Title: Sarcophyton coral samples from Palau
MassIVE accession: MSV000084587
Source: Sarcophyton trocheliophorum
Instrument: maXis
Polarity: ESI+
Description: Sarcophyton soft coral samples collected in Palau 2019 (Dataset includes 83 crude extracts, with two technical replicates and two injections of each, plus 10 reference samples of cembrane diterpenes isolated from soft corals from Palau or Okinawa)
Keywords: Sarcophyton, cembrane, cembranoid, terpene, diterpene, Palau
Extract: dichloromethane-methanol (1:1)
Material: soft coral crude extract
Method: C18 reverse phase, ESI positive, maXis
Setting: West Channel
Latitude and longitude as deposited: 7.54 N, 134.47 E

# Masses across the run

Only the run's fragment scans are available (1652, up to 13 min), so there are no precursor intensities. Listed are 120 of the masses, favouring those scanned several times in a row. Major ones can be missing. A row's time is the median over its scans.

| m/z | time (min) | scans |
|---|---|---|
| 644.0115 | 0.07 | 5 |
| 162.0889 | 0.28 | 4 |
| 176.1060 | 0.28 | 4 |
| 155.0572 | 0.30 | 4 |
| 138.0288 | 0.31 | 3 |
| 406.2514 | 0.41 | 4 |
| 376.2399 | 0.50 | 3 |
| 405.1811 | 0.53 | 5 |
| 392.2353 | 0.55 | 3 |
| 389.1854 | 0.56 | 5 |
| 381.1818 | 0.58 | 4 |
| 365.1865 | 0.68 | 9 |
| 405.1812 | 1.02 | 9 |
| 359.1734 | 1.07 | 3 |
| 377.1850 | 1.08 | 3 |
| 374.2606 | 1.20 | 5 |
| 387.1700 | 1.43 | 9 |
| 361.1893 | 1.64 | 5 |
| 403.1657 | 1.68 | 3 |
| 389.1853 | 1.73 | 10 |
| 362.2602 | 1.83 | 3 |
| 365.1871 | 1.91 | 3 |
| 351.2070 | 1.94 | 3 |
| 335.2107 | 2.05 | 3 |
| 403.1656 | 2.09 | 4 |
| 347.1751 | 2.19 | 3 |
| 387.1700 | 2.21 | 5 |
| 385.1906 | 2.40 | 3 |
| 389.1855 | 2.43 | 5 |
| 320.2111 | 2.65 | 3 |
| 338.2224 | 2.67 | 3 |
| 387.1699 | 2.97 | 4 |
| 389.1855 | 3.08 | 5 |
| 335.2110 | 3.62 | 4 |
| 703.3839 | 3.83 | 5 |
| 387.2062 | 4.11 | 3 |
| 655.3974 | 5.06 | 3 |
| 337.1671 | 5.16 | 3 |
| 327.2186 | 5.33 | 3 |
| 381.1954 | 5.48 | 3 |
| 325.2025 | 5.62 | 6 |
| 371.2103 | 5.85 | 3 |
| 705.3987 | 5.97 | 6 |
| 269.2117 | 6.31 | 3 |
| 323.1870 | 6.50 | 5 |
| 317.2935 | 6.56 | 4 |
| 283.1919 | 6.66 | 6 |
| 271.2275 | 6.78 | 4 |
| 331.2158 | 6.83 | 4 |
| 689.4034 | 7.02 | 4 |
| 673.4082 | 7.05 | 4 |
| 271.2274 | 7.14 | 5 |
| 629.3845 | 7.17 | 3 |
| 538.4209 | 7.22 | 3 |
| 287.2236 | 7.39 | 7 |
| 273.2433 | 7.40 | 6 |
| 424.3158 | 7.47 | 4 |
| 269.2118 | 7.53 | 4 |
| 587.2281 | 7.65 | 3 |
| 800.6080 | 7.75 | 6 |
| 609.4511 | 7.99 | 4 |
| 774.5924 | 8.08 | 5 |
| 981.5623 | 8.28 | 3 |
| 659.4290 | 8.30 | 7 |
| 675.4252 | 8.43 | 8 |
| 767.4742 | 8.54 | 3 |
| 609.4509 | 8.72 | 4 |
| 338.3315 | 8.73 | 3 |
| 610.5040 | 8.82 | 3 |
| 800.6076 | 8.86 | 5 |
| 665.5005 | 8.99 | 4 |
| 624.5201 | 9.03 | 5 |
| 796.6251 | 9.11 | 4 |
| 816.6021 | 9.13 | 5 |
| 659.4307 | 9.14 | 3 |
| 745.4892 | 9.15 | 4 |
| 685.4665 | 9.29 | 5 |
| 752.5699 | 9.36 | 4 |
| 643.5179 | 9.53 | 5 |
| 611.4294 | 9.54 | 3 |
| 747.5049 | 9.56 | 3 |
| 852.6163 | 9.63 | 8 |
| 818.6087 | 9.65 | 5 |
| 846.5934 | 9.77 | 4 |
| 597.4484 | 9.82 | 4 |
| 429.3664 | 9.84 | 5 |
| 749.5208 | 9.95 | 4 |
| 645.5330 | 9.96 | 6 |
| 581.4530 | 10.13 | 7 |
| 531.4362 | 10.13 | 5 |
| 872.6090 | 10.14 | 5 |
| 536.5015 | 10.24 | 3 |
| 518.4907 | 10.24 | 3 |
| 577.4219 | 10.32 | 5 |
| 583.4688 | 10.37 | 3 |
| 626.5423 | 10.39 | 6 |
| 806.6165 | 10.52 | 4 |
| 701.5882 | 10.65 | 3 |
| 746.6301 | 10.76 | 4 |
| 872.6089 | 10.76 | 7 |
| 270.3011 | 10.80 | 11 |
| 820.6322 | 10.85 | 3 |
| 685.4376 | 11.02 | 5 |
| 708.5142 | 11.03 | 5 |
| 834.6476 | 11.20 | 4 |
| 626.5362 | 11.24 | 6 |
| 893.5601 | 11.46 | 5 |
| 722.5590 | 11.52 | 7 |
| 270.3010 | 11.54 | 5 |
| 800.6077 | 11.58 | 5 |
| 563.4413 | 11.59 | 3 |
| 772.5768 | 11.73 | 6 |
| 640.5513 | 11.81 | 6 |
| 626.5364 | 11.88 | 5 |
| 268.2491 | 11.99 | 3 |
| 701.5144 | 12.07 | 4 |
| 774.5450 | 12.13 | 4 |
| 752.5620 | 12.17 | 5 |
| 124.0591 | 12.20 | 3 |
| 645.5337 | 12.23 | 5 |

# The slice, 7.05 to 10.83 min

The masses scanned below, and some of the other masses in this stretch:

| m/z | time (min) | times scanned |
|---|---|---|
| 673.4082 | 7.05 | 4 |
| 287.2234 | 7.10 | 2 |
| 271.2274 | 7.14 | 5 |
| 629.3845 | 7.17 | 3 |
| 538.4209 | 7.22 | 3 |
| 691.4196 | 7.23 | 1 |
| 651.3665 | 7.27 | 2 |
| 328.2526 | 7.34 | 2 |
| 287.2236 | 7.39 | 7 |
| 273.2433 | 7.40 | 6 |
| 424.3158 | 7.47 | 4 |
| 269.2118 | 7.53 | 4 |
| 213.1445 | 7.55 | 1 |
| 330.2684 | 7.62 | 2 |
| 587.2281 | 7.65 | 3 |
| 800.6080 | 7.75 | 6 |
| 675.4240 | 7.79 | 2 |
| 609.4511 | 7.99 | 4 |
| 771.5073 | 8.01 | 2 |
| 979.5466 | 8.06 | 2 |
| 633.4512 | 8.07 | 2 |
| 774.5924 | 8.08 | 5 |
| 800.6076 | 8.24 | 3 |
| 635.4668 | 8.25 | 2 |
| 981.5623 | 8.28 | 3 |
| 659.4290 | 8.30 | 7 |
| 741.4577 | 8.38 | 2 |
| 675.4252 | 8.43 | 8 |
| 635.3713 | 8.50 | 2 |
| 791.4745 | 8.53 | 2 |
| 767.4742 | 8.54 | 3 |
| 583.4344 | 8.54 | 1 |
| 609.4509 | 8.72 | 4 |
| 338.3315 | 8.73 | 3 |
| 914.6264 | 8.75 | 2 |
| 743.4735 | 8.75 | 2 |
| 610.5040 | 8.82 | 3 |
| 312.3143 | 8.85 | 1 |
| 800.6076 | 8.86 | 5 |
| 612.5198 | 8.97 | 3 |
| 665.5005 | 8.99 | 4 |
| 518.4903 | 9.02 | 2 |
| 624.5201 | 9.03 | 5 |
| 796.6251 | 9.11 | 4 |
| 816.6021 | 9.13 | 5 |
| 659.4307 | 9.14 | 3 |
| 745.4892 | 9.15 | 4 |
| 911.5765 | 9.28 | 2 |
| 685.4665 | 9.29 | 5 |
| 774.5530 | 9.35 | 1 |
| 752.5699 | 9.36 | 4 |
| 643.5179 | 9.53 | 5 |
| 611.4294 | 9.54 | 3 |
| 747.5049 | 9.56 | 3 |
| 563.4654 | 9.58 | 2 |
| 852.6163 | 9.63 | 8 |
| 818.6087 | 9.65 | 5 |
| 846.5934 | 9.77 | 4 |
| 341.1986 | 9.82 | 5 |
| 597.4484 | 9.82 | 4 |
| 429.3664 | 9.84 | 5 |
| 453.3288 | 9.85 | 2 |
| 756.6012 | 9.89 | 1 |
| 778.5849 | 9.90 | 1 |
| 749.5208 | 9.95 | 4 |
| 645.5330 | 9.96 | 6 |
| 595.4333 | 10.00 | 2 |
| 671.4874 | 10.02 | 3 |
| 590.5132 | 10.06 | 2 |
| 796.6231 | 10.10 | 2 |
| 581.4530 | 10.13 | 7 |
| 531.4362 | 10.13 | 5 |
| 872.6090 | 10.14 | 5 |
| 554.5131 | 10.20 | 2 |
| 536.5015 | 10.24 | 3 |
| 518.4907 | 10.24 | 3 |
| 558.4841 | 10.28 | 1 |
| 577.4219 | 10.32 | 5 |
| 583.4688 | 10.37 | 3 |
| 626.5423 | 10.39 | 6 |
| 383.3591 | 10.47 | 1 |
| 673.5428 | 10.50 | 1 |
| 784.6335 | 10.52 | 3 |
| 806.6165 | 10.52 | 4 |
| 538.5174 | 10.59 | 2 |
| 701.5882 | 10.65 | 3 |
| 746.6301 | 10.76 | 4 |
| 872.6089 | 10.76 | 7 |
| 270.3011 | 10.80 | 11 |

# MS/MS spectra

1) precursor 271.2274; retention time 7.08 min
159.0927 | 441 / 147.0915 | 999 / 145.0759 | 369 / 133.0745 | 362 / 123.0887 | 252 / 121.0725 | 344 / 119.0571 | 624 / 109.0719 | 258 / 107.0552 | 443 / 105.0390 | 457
Not annotated.

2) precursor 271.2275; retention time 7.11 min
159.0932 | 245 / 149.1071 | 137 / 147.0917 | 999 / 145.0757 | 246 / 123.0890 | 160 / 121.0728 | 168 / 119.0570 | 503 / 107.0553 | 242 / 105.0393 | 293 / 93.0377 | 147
Unassigned.

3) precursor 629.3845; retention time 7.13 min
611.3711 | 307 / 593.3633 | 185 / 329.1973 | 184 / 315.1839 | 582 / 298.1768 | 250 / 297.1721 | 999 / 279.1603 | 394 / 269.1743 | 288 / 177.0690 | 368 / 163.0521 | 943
Mass differences fit 2 H2O to 593.3633.

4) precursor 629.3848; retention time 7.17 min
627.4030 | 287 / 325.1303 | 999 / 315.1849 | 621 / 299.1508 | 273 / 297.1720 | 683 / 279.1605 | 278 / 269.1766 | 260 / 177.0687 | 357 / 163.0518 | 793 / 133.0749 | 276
No confident match or formula.

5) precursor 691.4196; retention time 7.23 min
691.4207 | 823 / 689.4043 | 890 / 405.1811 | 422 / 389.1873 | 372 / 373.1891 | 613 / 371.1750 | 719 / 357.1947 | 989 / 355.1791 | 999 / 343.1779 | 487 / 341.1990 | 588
No confident match or formula.

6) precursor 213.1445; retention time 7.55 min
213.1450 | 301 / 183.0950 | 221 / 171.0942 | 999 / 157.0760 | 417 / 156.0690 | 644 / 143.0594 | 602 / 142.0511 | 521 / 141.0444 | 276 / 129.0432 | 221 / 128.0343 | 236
No confident match or formula.

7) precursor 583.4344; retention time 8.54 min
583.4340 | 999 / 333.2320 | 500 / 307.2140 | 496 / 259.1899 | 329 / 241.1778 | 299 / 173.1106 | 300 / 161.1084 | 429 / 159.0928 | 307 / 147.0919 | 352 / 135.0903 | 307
No confident match or formula.

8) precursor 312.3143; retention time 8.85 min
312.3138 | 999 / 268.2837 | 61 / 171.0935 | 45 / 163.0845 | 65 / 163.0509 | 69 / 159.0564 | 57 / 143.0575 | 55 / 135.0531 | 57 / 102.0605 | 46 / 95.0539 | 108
No confident match or formula.

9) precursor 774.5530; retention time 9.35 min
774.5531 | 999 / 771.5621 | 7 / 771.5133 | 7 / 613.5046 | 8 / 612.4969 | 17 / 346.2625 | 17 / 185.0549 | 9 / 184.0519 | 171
Likely the lipid HexCer 37:4;O3 (C43H77NO9, [M+Na]+). A better scan would help confirm this. Confidence 0.78.
Peak formulas, by exact mass:
  774.5531 = C43H77NNaO9+ (precursor)
  613.5046 = C36H69O7+
  612.4969 = C37H67NNaO4+
  184.0519 = C12H8O2+•

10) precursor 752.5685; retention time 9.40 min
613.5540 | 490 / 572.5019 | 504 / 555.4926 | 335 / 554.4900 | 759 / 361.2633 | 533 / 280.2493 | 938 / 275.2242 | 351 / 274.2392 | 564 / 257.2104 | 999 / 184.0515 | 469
Elutes with scan 9, and the two masses fit one molecule, C43H77NO9, as [M+Na]+ there and [M+H]+ here. So this ion is probably C43H78NO9+.

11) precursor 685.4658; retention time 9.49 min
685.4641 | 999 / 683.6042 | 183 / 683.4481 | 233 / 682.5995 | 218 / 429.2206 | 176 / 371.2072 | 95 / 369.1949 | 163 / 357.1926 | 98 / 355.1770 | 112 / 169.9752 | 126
No confident match or formula.

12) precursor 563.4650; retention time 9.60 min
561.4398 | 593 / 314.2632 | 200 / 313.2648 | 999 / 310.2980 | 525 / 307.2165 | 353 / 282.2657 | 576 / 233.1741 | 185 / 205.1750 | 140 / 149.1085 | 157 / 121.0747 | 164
No annotation.

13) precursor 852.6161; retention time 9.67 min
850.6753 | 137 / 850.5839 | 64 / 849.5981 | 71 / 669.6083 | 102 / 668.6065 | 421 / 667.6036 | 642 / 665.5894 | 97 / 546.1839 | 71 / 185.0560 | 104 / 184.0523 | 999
Best ion formula, uncertain: C48H87NO9P+. Confidence 0.52.
Peak formulas, by exact mass:
  667.6036 = C45H79O3+

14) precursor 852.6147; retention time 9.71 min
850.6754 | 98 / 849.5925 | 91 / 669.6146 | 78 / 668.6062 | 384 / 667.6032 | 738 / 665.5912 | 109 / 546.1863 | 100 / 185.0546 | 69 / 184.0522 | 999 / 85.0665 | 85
Best ion formula, uncertain: C48H87NO9P+. Confidence 0.52.
Peak formulas, by exact mass:
  667.6032 = C45H79O3+

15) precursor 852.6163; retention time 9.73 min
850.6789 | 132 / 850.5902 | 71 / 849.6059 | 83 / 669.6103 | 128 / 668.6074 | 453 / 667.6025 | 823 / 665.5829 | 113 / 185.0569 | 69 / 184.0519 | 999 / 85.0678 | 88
Best ion formula, uncertain: C48H87NO9P+. Confidence 0.52.
Peak formulas, by exact mass:
  667.6025 = C45H79O3+
  665.5829 = C38H82O6P+

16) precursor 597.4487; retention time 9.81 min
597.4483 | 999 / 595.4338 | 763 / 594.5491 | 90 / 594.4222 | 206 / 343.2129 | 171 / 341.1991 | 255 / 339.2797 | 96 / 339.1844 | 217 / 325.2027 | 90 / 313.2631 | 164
Ranked ion formulas (unconfirmed): C33H61N2O7+, score 0.10.

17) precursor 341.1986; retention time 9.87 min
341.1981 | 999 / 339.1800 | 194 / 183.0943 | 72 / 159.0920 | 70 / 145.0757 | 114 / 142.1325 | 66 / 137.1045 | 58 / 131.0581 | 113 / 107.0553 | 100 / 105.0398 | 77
No confident match or formula.

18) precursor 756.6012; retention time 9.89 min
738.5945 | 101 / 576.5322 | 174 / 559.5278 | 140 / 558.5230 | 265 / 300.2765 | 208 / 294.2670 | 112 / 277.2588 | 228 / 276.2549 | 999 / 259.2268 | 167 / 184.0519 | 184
Best ion formula, uncertain: C43H82NO9+. A better scan would help confirm this.

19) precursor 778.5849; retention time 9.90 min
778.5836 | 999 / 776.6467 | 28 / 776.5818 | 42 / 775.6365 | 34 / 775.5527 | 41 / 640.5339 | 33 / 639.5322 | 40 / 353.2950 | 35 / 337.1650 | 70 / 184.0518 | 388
Best ion formula, uncertain: C43H81NNaO9+. Another ion of the same compound would help confirm this. Confidence 0.67.
Peak formulas, by exact mass:
  639.5322 = C40H72NaO4+
  337.1650 = C18H25O6+
  184.0518 = C12H8O2+•

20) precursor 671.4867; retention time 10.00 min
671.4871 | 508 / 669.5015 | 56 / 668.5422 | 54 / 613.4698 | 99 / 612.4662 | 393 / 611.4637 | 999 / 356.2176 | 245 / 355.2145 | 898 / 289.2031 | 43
[M+Na]+ of C39H68O7; a weak lead is Uvaricin, CCCCCCCCCCC(OC(C)=O)C1CCC(C2CCC(C(O)CCCCCCCCCCCCC3=CC(C)OC3=O)O2)O1 or something close to it.

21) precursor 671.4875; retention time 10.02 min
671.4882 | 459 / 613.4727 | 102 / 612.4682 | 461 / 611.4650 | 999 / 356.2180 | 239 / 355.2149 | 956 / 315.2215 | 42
[M+Na]+ of C39H68O7; a weak lead is Uvaricin, CCCCCCCCCCC(OC(C)=O)C1CCC(C2CCC(C(O)CCCCCCCCCCCCC3=CC(C)OC3=O)O2)O1 or something close to it.

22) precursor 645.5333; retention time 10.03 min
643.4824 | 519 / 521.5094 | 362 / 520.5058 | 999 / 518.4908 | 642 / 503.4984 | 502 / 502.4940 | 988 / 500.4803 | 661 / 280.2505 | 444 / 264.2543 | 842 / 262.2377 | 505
No annotation.

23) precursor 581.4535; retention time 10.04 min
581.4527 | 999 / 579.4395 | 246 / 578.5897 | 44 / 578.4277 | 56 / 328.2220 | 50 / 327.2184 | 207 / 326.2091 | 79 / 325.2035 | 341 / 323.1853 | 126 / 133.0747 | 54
Unassigned.

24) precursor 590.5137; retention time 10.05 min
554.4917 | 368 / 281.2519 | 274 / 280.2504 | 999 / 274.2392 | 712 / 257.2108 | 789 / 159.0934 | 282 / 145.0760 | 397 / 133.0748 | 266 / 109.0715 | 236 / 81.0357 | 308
Mass differences fit 2 H2O to 554.4917.

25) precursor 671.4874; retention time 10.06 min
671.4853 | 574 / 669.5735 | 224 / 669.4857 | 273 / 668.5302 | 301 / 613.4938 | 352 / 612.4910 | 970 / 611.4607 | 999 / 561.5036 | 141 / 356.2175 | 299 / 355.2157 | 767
Best ion formula, uncertain: C39H68NaO7+. A better scan would help confirm this.

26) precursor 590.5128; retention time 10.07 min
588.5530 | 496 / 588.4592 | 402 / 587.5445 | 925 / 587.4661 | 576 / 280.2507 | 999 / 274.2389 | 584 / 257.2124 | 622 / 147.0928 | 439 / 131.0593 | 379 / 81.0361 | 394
No confident match or formula.

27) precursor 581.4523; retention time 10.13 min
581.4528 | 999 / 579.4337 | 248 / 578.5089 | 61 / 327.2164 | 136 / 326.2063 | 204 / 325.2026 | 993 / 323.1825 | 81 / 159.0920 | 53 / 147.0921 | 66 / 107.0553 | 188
Unassigned.

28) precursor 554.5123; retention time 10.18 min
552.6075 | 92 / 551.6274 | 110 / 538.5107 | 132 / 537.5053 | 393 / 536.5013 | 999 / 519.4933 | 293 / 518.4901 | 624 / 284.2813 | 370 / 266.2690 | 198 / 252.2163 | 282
Mass differences fit H2O to 536.5013, 2 H2O to 518.4901.

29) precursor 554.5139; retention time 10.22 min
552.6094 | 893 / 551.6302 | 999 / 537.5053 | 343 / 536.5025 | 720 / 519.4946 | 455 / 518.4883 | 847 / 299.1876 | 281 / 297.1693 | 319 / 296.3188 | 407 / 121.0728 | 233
Mass differences fit H2O to 536.5025.

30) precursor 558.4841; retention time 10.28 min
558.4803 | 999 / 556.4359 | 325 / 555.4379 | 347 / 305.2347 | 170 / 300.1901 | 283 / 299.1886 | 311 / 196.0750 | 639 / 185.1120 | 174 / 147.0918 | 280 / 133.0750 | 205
No confident match or formula.

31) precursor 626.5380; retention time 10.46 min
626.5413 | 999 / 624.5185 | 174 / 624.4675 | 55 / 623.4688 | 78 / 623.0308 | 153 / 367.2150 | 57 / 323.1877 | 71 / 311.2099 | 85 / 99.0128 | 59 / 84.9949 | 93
No annotation.

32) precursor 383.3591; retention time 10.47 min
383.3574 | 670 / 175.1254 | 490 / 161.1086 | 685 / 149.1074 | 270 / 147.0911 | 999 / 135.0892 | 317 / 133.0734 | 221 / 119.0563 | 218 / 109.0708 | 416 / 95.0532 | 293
By mass alone: 149.1074 C9H13N2+.

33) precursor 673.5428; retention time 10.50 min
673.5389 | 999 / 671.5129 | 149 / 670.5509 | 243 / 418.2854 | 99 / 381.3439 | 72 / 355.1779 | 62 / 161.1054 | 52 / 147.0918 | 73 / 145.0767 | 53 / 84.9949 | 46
Best ion formula, uncertain: C42H73O6+. A better scan would help confirm this.

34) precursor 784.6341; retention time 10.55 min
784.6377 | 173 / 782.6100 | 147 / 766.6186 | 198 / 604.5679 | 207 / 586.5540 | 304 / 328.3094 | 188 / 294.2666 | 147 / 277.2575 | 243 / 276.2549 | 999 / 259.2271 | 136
Mass differences fit C6H12O6 to 604.5679.

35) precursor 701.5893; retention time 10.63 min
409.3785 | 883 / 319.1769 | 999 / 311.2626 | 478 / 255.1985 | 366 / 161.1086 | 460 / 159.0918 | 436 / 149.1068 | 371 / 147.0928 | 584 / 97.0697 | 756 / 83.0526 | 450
By mass alone: 149.1068 C9H13N2+.

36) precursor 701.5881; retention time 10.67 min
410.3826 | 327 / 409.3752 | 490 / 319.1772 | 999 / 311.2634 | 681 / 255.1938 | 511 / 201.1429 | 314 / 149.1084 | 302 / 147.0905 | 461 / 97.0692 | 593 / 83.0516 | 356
No annotation.

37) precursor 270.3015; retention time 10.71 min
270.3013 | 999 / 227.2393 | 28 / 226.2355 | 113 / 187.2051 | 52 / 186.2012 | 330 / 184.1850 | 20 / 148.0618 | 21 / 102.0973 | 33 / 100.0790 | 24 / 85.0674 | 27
No annotation.

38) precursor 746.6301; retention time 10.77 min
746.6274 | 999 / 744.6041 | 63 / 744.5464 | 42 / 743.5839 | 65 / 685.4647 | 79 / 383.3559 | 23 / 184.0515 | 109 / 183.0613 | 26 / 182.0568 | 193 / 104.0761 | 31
Best ion formula, uncertain: C46H84NO6+. Confidence 0.57.
Peak formulas, by exact mass:
  746.6274 = C46H84NO6+ (precursor)
  383.3559 = C27H45N+•
  184.0515 = C12H8O2+•
  182.0568 = C9H10O4+•

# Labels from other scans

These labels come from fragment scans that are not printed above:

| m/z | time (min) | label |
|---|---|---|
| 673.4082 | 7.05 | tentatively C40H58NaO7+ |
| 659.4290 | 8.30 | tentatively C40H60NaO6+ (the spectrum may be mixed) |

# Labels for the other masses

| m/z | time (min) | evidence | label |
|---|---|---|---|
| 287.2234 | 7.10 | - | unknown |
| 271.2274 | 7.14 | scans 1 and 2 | unknown |
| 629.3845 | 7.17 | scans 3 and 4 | unknown |
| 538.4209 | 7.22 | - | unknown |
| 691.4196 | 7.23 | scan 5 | unknown |
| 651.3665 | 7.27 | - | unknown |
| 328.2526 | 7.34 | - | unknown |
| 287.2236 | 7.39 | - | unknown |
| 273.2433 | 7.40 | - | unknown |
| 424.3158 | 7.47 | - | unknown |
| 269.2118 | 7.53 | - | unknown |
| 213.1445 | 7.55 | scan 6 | unknown |
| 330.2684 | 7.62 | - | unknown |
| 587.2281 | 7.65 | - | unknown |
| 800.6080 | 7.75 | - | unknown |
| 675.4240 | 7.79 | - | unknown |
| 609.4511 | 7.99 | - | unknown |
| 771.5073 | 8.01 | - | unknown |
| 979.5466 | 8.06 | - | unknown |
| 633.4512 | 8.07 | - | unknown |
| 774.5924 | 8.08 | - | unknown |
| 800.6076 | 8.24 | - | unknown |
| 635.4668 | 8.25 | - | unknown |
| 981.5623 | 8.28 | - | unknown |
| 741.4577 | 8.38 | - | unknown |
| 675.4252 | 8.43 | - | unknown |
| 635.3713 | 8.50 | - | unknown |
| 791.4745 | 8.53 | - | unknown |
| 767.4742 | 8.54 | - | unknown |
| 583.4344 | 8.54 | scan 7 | unknown |
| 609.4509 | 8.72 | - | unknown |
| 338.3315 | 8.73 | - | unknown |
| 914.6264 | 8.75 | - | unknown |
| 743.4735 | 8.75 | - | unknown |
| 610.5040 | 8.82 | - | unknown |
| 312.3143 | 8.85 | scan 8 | unknown |
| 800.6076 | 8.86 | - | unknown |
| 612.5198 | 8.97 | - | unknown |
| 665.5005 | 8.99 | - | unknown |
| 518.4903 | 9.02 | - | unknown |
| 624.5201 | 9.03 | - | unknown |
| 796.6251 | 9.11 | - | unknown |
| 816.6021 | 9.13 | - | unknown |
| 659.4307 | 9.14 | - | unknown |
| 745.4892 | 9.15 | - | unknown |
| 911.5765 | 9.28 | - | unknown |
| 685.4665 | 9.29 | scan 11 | unknown |
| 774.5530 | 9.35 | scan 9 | likely HexCer 37:4;O3, C43H77NO9 [M+Na]+ |
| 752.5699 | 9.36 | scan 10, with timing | probably [M+H]+ of the molecule that gives 774.5530 (likely HexCer 37:4;O3) |
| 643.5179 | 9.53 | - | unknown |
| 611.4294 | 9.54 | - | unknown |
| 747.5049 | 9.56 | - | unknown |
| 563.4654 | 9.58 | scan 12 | unknown |
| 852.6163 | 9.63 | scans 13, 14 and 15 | tentatively C48H87NO9P+ |
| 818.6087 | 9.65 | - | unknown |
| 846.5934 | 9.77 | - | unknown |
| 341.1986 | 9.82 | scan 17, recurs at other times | unknown (perhaps background, or a peak's tail) |
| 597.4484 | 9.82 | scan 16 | unknown |
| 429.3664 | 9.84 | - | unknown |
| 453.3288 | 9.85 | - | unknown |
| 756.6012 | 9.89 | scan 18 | tentatively C43H82NO9+ |
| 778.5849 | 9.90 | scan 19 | tentatively C43H81NNaO9+ |
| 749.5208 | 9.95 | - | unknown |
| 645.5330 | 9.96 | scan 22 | unknown |
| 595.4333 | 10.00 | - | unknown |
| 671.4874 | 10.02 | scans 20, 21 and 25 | tentatively Uvaricin or an isomer, C39H68O7 [M+Na]+ |
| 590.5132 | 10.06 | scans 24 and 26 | unknown |
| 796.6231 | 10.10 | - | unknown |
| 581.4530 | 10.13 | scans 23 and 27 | unknown |
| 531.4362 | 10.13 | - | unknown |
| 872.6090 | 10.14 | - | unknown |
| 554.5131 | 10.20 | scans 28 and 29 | unknown |
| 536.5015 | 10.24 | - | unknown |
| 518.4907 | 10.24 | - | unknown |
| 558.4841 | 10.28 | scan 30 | unknown |
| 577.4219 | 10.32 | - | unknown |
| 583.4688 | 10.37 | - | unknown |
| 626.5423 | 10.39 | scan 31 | unknown |
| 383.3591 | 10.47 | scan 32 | unknown |
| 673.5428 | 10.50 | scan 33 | tentatively C42H73O6+ |
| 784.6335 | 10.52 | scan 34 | unknown |
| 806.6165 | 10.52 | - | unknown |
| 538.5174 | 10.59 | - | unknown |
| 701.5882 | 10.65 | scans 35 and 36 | unknown |
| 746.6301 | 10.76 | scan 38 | tentatively C46H84NO6+ |
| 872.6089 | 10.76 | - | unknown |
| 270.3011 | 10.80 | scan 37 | unknown |

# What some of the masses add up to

- At 9.35 min, 2 masses probably come from one molecule, likely HexCer 37:4;O3 (C43H77NO9): 774.5530 [M+Na]+ and 752.5699 [M+H]+.